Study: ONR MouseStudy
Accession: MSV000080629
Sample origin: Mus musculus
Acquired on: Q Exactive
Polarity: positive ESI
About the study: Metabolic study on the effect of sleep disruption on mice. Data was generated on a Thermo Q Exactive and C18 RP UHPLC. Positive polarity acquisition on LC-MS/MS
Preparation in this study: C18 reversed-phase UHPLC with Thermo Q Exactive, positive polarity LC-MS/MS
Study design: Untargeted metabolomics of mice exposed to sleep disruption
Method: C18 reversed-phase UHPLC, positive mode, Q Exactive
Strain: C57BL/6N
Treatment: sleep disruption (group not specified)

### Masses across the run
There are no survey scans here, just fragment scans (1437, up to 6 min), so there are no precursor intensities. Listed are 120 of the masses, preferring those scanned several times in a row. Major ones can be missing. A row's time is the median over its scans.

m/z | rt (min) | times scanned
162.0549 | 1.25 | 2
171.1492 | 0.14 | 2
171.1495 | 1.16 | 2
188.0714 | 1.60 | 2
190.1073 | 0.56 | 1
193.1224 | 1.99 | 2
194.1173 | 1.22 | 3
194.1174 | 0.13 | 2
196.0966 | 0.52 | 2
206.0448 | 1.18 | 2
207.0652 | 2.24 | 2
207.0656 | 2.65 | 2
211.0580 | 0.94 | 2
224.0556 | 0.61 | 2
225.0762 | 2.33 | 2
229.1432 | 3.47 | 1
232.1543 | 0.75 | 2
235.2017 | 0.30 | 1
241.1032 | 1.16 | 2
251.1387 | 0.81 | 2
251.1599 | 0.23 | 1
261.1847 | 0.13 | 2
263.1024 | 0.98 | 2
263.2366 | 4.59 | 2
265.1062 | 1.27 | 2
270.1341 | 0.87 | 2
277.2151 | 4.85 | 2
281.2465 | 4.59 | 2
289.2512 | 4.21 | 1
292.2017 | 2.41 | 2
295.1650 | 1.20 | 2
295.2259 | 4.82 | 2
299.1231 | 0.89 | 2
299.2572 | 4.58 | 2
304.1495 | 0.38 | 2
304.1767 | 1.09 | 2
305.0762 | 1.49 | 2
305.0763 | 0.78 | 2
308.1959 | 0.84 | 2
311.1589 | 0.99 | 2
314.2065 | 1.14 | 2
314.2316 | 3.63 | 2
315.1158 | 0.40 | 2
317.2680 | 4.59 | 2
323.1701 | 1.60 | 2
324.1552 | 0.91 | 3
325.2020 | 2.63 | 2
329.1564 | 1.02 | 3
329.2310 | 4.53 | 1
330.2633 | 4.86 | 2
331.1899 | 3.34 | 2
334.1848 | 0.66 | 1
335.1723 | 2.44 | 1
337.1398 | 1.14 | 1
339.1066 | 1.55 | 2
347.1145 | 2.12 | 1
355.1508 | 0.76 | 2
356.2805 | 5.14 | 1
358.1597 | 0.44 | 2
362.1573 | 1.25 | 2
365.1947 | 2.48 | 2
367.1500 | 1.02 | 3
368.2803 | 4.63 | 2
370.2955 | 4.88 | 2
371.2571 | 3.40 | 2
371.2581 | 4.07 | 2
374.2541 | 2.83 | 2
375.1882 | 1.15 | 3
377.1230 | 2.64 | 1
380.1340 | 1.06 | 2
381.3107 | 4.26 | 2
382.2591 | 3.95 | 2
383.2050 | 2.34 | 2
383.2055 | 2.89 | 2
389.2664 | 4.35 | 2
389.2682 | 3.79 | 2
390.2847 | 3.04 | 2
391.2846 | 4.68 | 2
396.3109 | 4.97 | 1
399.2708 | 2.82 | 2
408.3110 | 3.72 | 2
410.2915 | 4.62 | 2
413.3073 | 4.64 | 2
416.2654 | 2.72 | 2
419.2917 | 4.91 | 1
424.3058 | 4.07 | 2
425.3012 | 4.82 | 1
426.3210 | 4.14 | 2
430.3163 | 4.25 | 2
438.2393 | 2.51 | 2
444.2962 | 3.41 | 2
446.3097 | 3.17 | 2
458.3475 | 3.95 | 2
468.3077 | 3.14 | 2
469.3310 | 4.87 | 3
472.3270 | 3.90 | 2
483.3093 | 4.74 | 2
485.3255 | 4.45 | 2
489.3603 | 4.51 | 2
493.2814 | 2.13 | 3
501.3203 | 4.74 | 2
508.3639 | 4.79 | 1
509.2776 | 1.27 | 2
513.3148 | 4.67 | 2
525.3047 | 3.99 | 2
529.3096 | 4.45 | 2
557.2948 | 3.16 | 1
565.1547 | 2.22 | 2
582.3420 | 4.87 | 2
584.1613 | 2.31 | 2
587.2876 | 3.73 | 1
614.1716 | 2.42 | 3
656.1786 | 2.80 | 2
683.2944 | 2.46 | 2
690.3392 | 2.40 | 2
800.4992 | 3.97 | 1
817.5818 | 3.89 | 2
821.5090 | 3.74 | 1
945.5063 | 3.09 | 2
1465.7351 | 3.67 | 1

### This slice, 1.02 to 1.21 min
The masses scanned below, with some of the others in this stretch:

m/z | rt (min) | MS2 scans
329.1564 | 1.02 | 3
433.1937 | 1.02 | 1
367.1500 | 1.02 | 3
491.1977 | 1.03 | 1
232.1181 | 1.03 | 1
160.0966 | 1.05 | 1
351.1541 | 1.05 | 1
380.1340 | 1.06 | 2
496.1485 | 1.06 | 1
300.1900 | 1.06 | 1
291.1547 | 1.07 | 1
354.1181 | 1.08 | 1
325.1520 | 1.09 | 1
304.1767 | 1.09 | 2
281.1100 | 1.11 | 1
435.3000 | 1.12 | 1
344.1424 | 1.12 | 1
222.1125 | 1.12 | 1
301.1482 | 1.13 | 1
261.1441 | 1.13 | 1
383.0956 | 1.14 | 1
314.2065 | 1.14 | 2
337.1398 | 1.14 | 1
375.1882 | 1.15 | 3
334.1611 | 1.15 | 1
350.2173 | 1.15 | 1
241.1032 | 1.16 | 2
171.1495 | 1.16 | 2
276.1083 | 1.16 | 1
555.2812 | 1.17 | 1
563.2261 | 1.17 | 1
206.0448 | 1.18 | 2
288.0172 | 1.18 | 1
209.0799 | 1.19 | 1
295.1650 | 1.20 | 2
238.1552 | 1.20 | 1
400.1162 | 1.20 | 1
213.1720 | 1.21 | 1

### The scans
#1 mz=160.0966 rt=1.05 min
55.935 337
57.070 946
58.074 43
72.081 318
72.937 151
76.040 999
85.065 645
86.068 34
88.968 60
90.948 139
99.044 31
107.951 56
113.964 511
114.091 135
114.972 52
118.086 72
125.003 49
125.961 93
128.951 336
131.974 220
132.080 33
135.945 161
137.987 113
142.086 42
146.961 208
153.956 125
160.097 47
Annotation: C7H14NO3+; most likely C7H13NO3 as [M+H]+. No structure assigned. Class: Carboxylic acids and derivatives.
Annotated peaks:
  160.097 = precursor
  142.086 = C7H12NO2+
  118.086 = C5H12NO2+
  114.091 = C6H12NO+
  85.065 = C5H9O+
  76.040 = C2H6NO2+
  72.081 = C4H10N+
  57.070 = C4H9+
Candidates for C7H13NO3 [M+H]+, with the chance of each:
  Gly-C5:0, CCCCC(=O)NCC(=O)O: 29%
  Isovalerylglycine, CC(C)CC(=O)NCC(=O)O: 15%
  2-methylbutyrylglycine, CCC(C)C(=O)NCC(=O)O: 5%
  none of these: 51%

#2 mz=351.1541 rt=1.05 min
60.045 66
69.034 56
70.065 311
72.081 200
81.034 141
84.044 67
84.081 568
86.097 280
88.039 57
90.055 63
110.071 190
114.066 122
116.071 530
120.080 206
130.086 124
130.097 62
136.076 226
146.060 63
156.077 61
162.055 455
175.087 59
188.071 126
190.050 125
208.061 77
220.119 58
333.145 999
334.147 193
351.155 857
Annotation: Neutral losses: H2O to 333.145. Tentative formulas, best first: C17H23N2O6+, score 0.88. Top candidate: [M+H]+ of C17H22N2O6. Assuming C17H23N2O6+: fragments: 333.145 C17H21N2O5+, 220.119 C9H18NO5+, 208.061 C10H10NO4+, 190.050 C10H8NO3+, 188.071 C11H10NO2+, 175.087 C10H11N2O+, 162.055 C9H8NO2+, 146.060 C9H8NO+, 136.076 C8H10NO+, 130.086 C6H12NO2+, 120.080 C8H10N+, 116.071 C5H10NO2+, 90.055 C3H8NO2+, 88.039 C3H6NO2+, 86.097 C5H12N+, 84.081 C5H10N+, 84.044 C4H6NO+, 81.034 C5H5O+, 72.081 C4H10N+, 70.065 C4H8N+, 69.034 C4H5O+, 60.045 C2H6NO+.

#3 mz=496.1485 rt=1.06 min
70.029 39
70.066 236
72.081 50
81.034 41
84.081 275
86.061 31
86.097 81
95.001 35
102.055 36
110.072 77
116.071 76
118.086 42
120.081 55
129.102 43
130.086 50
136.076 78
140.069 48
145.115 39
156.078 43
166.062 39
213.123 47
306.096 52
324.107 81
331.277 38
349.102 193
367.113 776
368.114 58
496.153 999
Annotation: Small ions: 120.081 C8H10N+, 118.086 C5H12NO2+, 116.071 C5H10NO2+, 86.097 C5H12N+, 84.081 C5H10N+, 72.081 C4H10N+, 70.066 C4H8N+, 70.029 C3H4NO+. Possible markers: 84.081 (lysine or pipecolate immonium), 70.066 (proline immonium).

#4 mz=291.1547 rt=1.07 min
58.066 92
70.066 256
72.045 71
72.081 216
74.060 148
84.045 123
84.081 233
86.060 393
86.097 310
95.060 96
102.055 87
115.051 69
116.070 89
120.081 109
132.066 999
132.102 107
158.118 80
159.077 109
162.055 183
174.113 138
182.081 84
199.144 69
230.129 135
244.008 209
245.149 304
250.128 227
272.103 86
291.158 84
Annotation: C12H23N2O6+; most likely C12H22N2O6 as [M+H]+. No structure assigned. Class: Carboxylic acids and derivatives.
Annotated peaks:
  291.158 = precursor
  250.128 = C10H20NO6+
  245.149 = C11H21N2O4+
  199.144 = C10H19N2O2+
  182.081 = C9H12NO3+
  174.113 = C8H16NO3+
  162.055 = C9H8NO2+
  159.077 = C6H11N2O3+
  158.118 = C8H16NO2+
  132.102 = C6H14NO2+
  132.066 = C5H10NO3+
  120.081 = C8H10N+
  116.070 = C5H10NO2+
  115.051 = C4H7N2O2+
  102.055 = C4H8NO2+
  95.060 = C5H7N2+
  86.097 = C5H12N+
  86.060 = C4H8NO+
  84.081 = C5H10N+
  84.045 = C4H6NO+
  74.060 = C3H8NO+
  72.081 = C4H10N+
  72.045 = C3H6NO+
  70.066 = C4H8N+
  58.066 = C3H8N+

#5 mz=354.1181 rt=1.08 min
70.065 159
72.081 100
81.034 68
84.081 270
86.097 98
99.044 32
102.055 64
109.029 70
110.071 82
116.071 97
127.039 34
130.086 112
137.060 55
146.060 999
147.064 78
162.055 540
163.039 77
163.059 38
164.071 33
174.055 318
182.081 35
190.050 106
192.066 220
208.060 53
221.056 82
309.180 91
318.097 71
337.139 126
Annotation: C16H20NO8+; most likely C16H19NO8 as [M+H]+. No structure assigned.
Annotated peaks:
  318.097 = C16H16NO6+
  208.060 = C10H10NO4+
  192.066 = C10H10NO3+
  190.050 = C10H8NO3+
  174.055 = C10H8NO2+
  163.039 = C9H7O3+
  162.055 = C9H8NO2+
  146.060 = C9H8NO+
  137.060 = C8H9O2+
  130.086 = C6H12NO2+
  116.071 = C5H10NO2+
  109.029 = C6H5O2+
  102.055 = C4H8NO2+
  86.097 = C5H12N+
  84.081 = C5H10N+
  81.034 = C5H5O+
  72.081 = C4H10N+
  70.065 = C4H8N+
Candidates for C16H19NO8 [M+H]+, with the chance of each:
  2-oxindole-3-acetyl-glucose, O=C(CC1C(=O)Nc2ccccc21)OC1OC(CO)C(O)C(O)C1O: 14%
  O=C(Cc1c[nH]c2ccc(O)cc12)OC1C(O)C(O)C(O)C(O)C1O (in silico): 10%
  none of these: 76%

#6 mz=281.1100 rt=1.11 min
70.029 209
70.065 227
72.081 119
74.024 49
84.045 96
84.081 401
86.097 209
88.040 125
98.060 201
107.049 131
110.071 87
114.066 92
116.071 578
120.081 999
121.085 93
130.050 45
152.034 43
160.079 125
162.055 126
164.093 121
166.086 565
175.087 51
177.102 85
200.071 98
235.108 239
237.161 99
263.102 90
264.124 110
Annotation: Small ions: 120.081 C8H10N+, 116.071 C5H10NO2+, 107.049 C7H7O+, 98.060 C5H8NO+, 88.040 C3H6NO2+, 86.097 C5H12N+, 84.081 C5H10N+, 84.045 C4H6NO+, 72.081 C4H10N+, 70.065 C4H8N+, 70.029 C3H4NO+. Possible markers: 120.081 (phenylalanine immonium), 86.097 (leucine or isoleucine immonium), 84.081 (lysine or pipecolate immonium).

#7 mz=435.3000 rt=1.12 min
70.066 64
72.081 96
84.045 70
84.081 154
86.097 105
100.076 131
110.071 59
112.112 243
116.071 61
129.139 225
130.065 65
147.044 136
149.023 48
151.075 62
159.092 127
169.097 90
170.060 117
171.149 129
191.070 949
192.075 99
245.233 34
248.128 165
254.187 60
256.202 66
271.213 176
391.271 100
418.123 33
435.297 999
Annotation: Best ion formula, uncertain: C23H39N4O4+.
Annotated peaks:
  435.297 = precursor
  391.271 = C21H35N4O3+
  271.213 = C13H27N4O2+
  256.202 = C13H26N3O2+
  254.187 = C13H24N3O2+
  248.128 = C14H18NO3+
  191.070 = C11H11O3+
  171.149 = C9H19N2O+
  170.060 = C11H8NO+
  169.097 = C8H13N2O2+
  159.092 = C10H11N2+
  151.075 = C9H11O2+
  149.023 = C8H5O3+
  147.044 = C9H7O2+
  130.065 = C9H8N+
  129.139 = C7H17N2+
  116.071 = C5H10NO2+
  112.112 = C7H14N+
  110.071 = C5H8N3+
  100.076 = C5H10NO+
  86.097 = C5H12N+
  84.081 = C5H10N+
  84.045 = C4H6NO+
  72.081 = C4H10N+
  70.066 = C4H8N+

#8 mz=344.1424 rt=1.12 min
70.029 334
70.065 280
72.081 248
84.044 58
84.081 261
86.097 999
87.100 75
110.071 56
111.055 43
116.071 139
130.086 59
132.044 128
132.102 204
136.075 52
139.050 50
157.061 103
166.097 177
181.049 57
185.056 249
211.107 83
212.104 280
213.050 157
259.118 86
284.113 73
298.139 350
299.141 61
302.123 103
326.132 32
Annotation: Small ions: 157.061 C6H9N2O3+, 116.071 C5H10NO2+, 110.071 C5H8N3+, 86.097 C5H12N+, 84.081 C5H10N+, 84.044 C4H6NO+, 72.081 C4H10N+, 70.065 C4H8N+, 70.029 C3H4NO+. Possible markers: 86.097 (leucine or isoleucine immonium), 84.081 (lysine or pipecolate immonium), 70.065 (proline immonium).

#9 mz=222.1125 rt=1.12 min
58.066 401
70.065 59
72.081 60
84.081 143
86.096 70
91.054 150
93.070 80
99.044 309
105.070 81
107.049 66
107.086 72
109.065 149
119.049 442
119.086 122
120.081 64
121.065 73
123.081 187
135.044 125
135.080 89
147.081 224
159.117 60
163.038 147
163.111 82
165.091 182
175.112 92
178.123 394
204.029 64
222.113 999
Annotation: Ion formula C12H16NO3+; adduct and structure open.
Annotated peaks:
  222.113 = precursor
  178.123 = C11H16NO+
  165.091 = C10H13O2+
  163.111 = C11H15O+
  163.038 = C9H7O3+
  147.081 = C10H11O+
  135.080 = C9H11O+
  135.044 = C8H7O2+
  123.081 = C8H11O+
  121.065 = C8H9O+
  120.081 = C8H10N+
  119.086 = C9H11+
  119.049 = C8H7O+
  109.065 = C7H9O+
  107.086 = C8H11+
  107.049 = C7H7O+
  105.070 = C8H9+
  99.044 = C5H7O2+
  93.070 = C7H9+
  91.054 = C7H7+
  86.096 = C5H12N+
  84.081 = C5H10N+
  72.081 = C4H10N+
  70.065 = C4H8N+
  58.066 = C3H8N+

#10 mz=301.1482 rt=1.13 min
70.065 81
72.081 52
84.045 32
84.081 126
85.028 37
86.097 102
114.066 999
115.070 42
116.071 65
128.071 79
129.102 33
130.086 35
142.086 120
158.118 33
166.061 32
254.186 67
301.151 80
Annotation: C12H21N4O5+; most likely C12H20N4O5 as [M+H]+. No structure assigned.
Annotated peaks:
  301.151 = precursor
  142.086 = C7H12NO2+
  128.071 = C6H10NO2+
  114.066 = C4H8N3O+
  86.097 = C5H12N+
  84.081 = C5H10N+
  72.081 = C4H10N+
  70.065 = C4H8N+

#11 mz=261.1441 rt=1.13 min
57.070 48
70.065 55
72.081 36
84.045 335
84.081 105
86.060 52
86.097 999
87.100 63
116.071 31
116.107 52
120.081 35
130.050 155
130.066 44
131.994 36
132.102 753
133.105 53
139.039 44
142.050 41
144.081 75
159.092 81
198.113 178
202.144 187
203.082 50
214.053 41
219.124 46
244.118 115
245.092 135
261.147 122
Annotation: [M+H]+ of C11H20N2O5. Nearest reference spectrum gamma-Glutamylleucine, CC(C)CC(N=C(O)CCC(N)C(=O)O)C(=O)O; the fit is partial, so an isomer is as likely. (Carboxylic acids and derivatives).
Annotated peaks:
  261.147 = precursor
  244.118 = C11H18NO5+
  198.113 = C10H16NO3+
  142.050 = C6H8NO3+
  132.102 = C6H14NO2+
  130.050 = C5H8NO3+
  86.097 = C5H12N+
  86.060 = C4H8NO+
  84.045 = C4H6NO+

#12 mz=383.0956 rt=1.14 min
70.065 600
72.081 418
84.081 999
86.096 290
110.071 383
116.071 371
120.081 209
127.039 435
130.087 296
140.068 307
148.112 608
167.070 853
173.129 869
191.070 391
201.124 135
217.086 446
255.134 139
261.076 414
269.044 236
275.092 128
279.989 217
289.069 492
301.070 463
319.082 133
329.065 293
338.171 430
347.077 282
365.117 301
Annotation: Neutral losses: 3 H2O to 329.065. Small ions: 148.112 C10H14N+, 130.087 C6H12NO2+, 120.081 C8H10N+, 116.071 C5H10NO2+, 86.096 C5H12N+, 84.081 C5H10N+, 72.081 C4H10N+, 70.065 C4H8N+. Possible markers: 120.081 (phenylalanine immonium), 86.096 (leucine or isoleucine immonium), 84.081 (lysine or pipecolate immonium). Tentative formulas, best first: C11H20N4O9P+, score 0.18.

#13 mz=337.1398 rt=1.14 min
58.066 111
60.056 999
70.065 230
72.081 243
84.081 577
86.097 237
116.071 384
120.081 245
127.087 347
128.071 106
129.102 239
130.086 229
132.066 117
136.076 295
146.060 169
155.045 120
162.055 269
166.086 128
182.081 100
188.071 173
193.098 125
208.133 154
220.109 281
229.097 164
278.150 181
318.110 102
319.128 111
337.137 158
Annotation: C16H21N2O6+; most likely C16H20N2O6 as [M+H]+. No structure assigned. This scan alone may not settle the call.
Annotated peaks:
  337.137 = precursor
  319.128 = C16H19N2O5+
  229.097 = C13H13N2O2+
  220.109 = C13H16O3+•
  208.133 = C12H18NO2+
  193.098 = C10H13N2O2+
  188.071 = C11H10NO2+
  182.081 = C9H12NO3+
  166.086 = C9H12NO2+
  162.055 = C9H8NO2+
  155.045 = C6H7N2O3+
  146.060 = C9H8NO+
  136.076 = C8H10NO+
  132.066 = C5H10NO3+
  130.086 = C6H12NO2+
  129.102 = C6H13N2O+
  128.071 = C6H10NO2+
  127.087 = C6H11N2O+
  120.081 = C8H10N+
  116.071 = C5H10NO2+
  86.097 = C5H12N+
  84.081 = C5H10N+
  72.081 = C4H10N+
  70.065 = C4H8N+
  58.066 = C3H8N+

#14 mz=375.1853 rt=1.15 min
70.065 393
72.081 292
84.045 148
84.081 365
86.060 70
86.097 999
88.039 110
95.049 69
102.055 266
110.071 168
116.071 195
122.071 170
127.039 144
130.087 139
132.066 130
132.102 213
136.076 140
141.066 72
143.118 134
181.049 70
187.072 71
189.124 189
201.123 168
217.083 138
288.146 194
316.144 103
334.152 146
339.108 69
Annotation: C15H27N4O7+; most likely C15H26N4O7 as [M+H]+. No structure assigned.
Annotated peaks:
  288.146 = C13H22NO6+
  217.083 = C8H13N2O5+
  201.123 = C9H17N2O3+
  189.124 = C8H17N2O3+
  187.072 = C7H11N2O4+
  181.049 = C9H9O4+
  143.118 = C7H15N2O+
  141.066 = C6H9N2O2+
  136.076 = C8H10NO+
  132.102 = C6H14NO2+
  132.066 = C5H10NO3+
  130.087 = C6H12NO2+
  127.039 = C6H7O3+
  122.071 = C6H8N3+
  116.071 = C5H10NO2+
  110.071 = C5H8N3+
  102.055 = C4H8NO2+
  95.049 = C6H7O+
  88.039 = C3H6NO2+
  86.097 = C5H12N+
  86.060 = C4H8NO+
  84.081 = C5H10N+
  84.045 = C4H6NO+
  72.081 = C4H10N+
  70.065 = C4H8N+

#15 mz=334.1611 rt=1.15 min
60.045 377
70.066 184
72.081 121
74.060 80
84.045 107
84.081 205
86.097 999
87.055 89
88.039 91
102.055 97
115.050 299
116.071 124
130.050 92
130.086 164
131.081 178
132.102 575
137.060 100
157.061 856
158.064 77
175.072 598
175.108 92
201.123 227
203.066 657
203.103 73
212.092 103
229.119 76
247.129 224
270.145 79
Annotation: Tentatively Ser-Asp-Leu, CC(C)CC(NC(=O)C(CC(=O)O)NC(=O)C(N)CO)C(=O)O or a related isomer (C13H23N3O7, [M+H]+).
Annotated peaks:
  270.145 = C12H20N3O4+
  247.129 = C10H19N2O5+
  229.119 = C10H17N2O4+
  212.092 = C10H14NO4+
  203.103 = C8H15N2O4+
  203.066 = C7H11N2O5+
  201.123 = C9H17N2O3+
  175.108 = C7H15N2O3+
  175.072 = C6H11N2O4+
  157.061 = C6H9N2O3+
  137.060 = C8H9O2+
  132.102 = C6H14NO2+
  131.081 = C5H11N2O2+
  130.086 = C6H12NO2+
  130.050 = C5H8NO3+
  116.071 = C5H10NO2+
  115.050 = C4H7N2O2+
  102.055 = C4H8NO2+
  88.039 = C3H6NO2+
  87.055 = C3H7N2O+
  86.097 = C5H12N+
  84.081 = C5H10N+
  84.045 = C4H6NO+
  74.060 = C3H8NO+
  72.081 = C4H10N+
  70.066 = C4H8N+
  60.045 = C2H6NO+
Candidates for C13H23N3O7 [M+H]+, with the chance of each:
  Ser-Asp-Leu, CC(C)CC(NC(=O)C(CC(=O)O)NC(=O)C(N)CO)C(=O)O: 23%
  Ser-Asp-Ile, CCC(C)C(NC(=O)C(CC(=O)O)NC(=O)C(N)CO)C(=O)O: 8%
  none of these: 69%

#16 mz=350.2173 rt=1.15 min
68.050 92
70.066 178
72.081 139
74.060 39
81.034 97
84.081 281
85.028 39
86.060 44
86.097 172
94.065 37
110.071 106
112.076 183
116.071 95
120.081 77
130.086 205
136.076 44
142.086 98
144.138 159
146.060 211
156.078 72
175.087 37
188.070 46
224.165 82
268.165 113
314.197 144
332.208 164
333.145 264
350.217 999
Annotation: C16H32NO7+; most likely C16H31NO7 as [M+H]+. No structure assigned.
Annotated peaks:
  350.217 = precursor
  332.208 = C16H30NO6+
  314.197 = C16H28NO5+
  224.165 = C13H22NO2+
  188.070 = C11H10NO2+
  146.060 = C9H8NO+
  144.138 = C8H18NO+
  142.086 = C7H12NO2+
  136.076 = C8H10NO+
  130.086 = C6H12NO2+
  120.081 = C8H10N+
  116.071 = C5H10NO2+
  112.076 = C6H10NO+
  94.065 = C6H8N+
  86.097 = C5H12N+
  86.060 = C4H8NO+
  85.028 = C4H5O2+
  84.081 = C5H10N+
  81.034 = C5H5O+
  74.060 = C3H8NO+
  72.081 = C4H10N+
  70.066 = C4H8N+
  68.050 = C4H6N+

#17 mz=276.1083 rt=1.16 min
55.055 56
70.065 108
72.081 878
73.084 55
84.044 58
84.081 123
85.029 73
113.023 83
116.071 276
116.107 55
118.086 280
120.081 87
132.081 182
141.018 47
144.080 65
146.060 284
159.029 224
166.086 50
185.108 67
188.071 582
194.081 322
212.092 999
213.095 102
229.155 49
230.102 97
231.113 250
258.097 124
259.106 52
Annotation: Ion formula C11H18NO7+; adduct and structure open. Class: Carboxylic acids and derivatives.
Annotated peaks:
  258.097 = C11H16NO6+
  230.102 = C10H16NO5+
  212.092 = C10H14NO4+
  194.081 = C10H12NO3+
  166.086 = C9H12NO2+
  159.029 = C6H7O5+
  146.060 = C9H8NO+
  144.080 = C10H10N+
  141.018 = C6H5O4+
  132.081 = C9H10N+
  120.081 = C8H10N+
  118.086 = C5H12NO2+
  116.107 = C6H14NO+
  116.071 = C5H10NO2+
  113.023 = C5H5O3+
  85.029 = C4H5O2+
  84.081 = C5H10N+
  84.044 = C4H6NO+
  72.081 = C4H10N+
  70.065 = C4H8N+
  55.055 = C4H7+

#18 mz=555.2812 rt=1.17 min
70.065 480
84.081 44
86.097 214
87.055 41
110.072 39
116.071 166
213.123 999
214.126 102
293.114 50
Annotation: Best ion formula, uncertain: C24H39N6O9+.
Annotated peaks:
  213.123 = C10H17N2O3+
  116.071 = C5H10NO2+
  87.055 = C3H7N2O+
  86.097 = C5H12N+
  84.081 = C5H10N+
  70.065 = C4H8N+

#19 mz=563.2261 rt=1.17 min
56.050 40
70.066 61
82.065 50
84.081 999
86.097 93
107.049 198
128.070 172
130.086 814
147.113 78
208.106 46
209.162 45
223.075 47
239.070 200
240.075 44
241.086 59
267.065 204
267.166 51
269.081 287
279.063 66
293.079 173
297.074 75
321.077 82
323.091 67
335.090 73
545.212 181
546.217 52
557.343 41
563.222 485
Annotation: C27H35N2O11+; most likely C27H34N2O11 as [M+H]+. No structure assigned.
Annotated peaks:
  563.222 = precursor
  545.212 = C27H33N2O10+
  323.091 = C19H15O5+
  293.079 = C18H13O4+
  279.063 = C12H11N2O6+
  269.081 = C16H13O4+
  267.065 = C16H11O4+
  241.086 = C15H13O3+
  239.070 = C15H11O3+
  223.075 = C15H11O2+
  147.113 = C6H15N2O2+
  130.086 = C6H12NO2+
  128.070 = C6H10NO2+
  107.049 = C7H7O+
  86.097 = C5H12N+
  84.081 = C5H10N+
  82.065 = C5H8N+
  70.066 = C4H8N+
  56.050 = C3H6N+

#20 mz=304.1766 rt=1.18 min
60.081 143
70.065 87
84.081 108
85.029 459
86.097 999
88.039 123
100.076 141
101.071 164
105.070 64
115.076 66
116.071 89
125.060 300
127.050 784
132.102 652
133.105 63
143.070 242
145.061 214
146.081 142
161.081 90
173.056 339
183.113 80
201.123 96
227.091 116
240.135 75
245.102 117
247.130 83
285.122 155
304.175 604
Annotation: CAR 7:1;O2, C14H25NO6, [M+H]+; acylcarnitine by its class-specific fragments. The places of the oxygens and of any double bond are not determined.
Annotated peaks:
  304.175 = precursor
  245.102 = C11H17O6+
  227.091 = C11H15O5+
  161.081 = C7H13O4+
  146.081 = C6H12NO3+
  143.070 = C7H11O3+
  132.102 = C6H14NO2+
  125.060 = C7H9O2+
  116.071 = C5H10NO2+
  115.076 = C6H11O2+
  105.070 = C8H9+
  100.076 = C5H10NO+
  88.039 = C3H6NO2+
  86.097 = C5H12N+
  85.029 = C4H5O2+
  84.081 = C5H10N+
  70.065 = C4H8N+
  60.081 = C3H10N+

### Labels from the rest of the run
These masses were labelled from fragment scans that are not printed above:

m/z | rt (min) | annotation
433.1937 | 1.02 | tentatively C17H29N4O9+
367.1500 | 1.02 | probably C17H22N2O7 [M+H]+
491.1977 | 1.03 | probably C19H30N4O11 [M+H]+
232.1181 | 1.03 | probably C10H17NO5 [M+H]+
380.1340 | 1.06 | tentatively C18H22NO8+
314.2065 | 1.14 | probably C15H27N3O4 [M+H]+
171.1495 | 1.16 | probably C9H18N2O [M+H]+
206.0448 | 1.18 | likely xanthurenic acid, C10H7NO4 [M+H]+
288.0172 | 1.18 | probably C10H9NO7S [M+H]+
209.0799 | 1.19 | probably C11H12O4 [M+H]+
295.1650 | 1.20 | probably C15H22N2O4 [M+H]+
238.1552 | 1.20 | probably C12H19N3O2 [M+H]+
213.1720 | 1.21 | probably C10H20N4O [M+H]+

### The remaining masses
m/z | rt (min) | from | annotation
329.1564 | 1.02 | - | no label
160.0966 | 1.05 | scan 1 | probably C7H13NO3 [M+H]+
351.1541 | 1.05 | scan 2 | no label
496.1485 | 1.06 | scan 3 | no label
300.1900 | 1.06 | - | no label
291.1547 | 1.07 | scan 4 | probably C12H22N2O6 [M+H]+
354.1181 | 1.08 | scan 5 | probably C16H19NO8 [M+H]+
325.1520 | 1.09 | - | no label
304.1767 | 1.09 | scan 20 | CAR 7:1;O2, C14H25NO6 [M+H]+
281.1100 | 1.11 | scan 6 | no label
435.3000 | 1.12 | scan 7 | tentatively C23H39N4O4+
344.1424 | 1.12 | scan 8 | no label
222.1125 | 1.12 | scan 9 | C12H16NO3+
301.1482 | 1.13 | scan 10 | probably C12H20N4O5 [M+H]+
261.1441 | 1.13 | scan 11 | tentatively gamma-Glutamylleucine or an isomer, C11H20N2O5 [M+H]+
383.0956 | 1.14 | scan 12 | no label
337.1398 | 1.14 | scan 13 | probably C16H20N2O6 [M+H]+
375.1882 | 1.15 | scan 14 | probably C15H26N4O7 [M+H]+
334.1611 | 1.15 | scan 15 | tentatively Ser-Asp-Leu or an isomer, C13H23N3O7 [M+H]+
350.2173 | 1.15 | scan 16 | probably C16H31NO7 [M+H]+
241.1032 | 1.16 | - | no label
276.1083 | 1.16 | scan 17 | C11H18NO7+
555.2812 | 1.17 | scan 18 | tentatively C24H39N6O9+
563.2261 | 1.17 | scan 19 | probably C27H34N2O11 [M+H]+
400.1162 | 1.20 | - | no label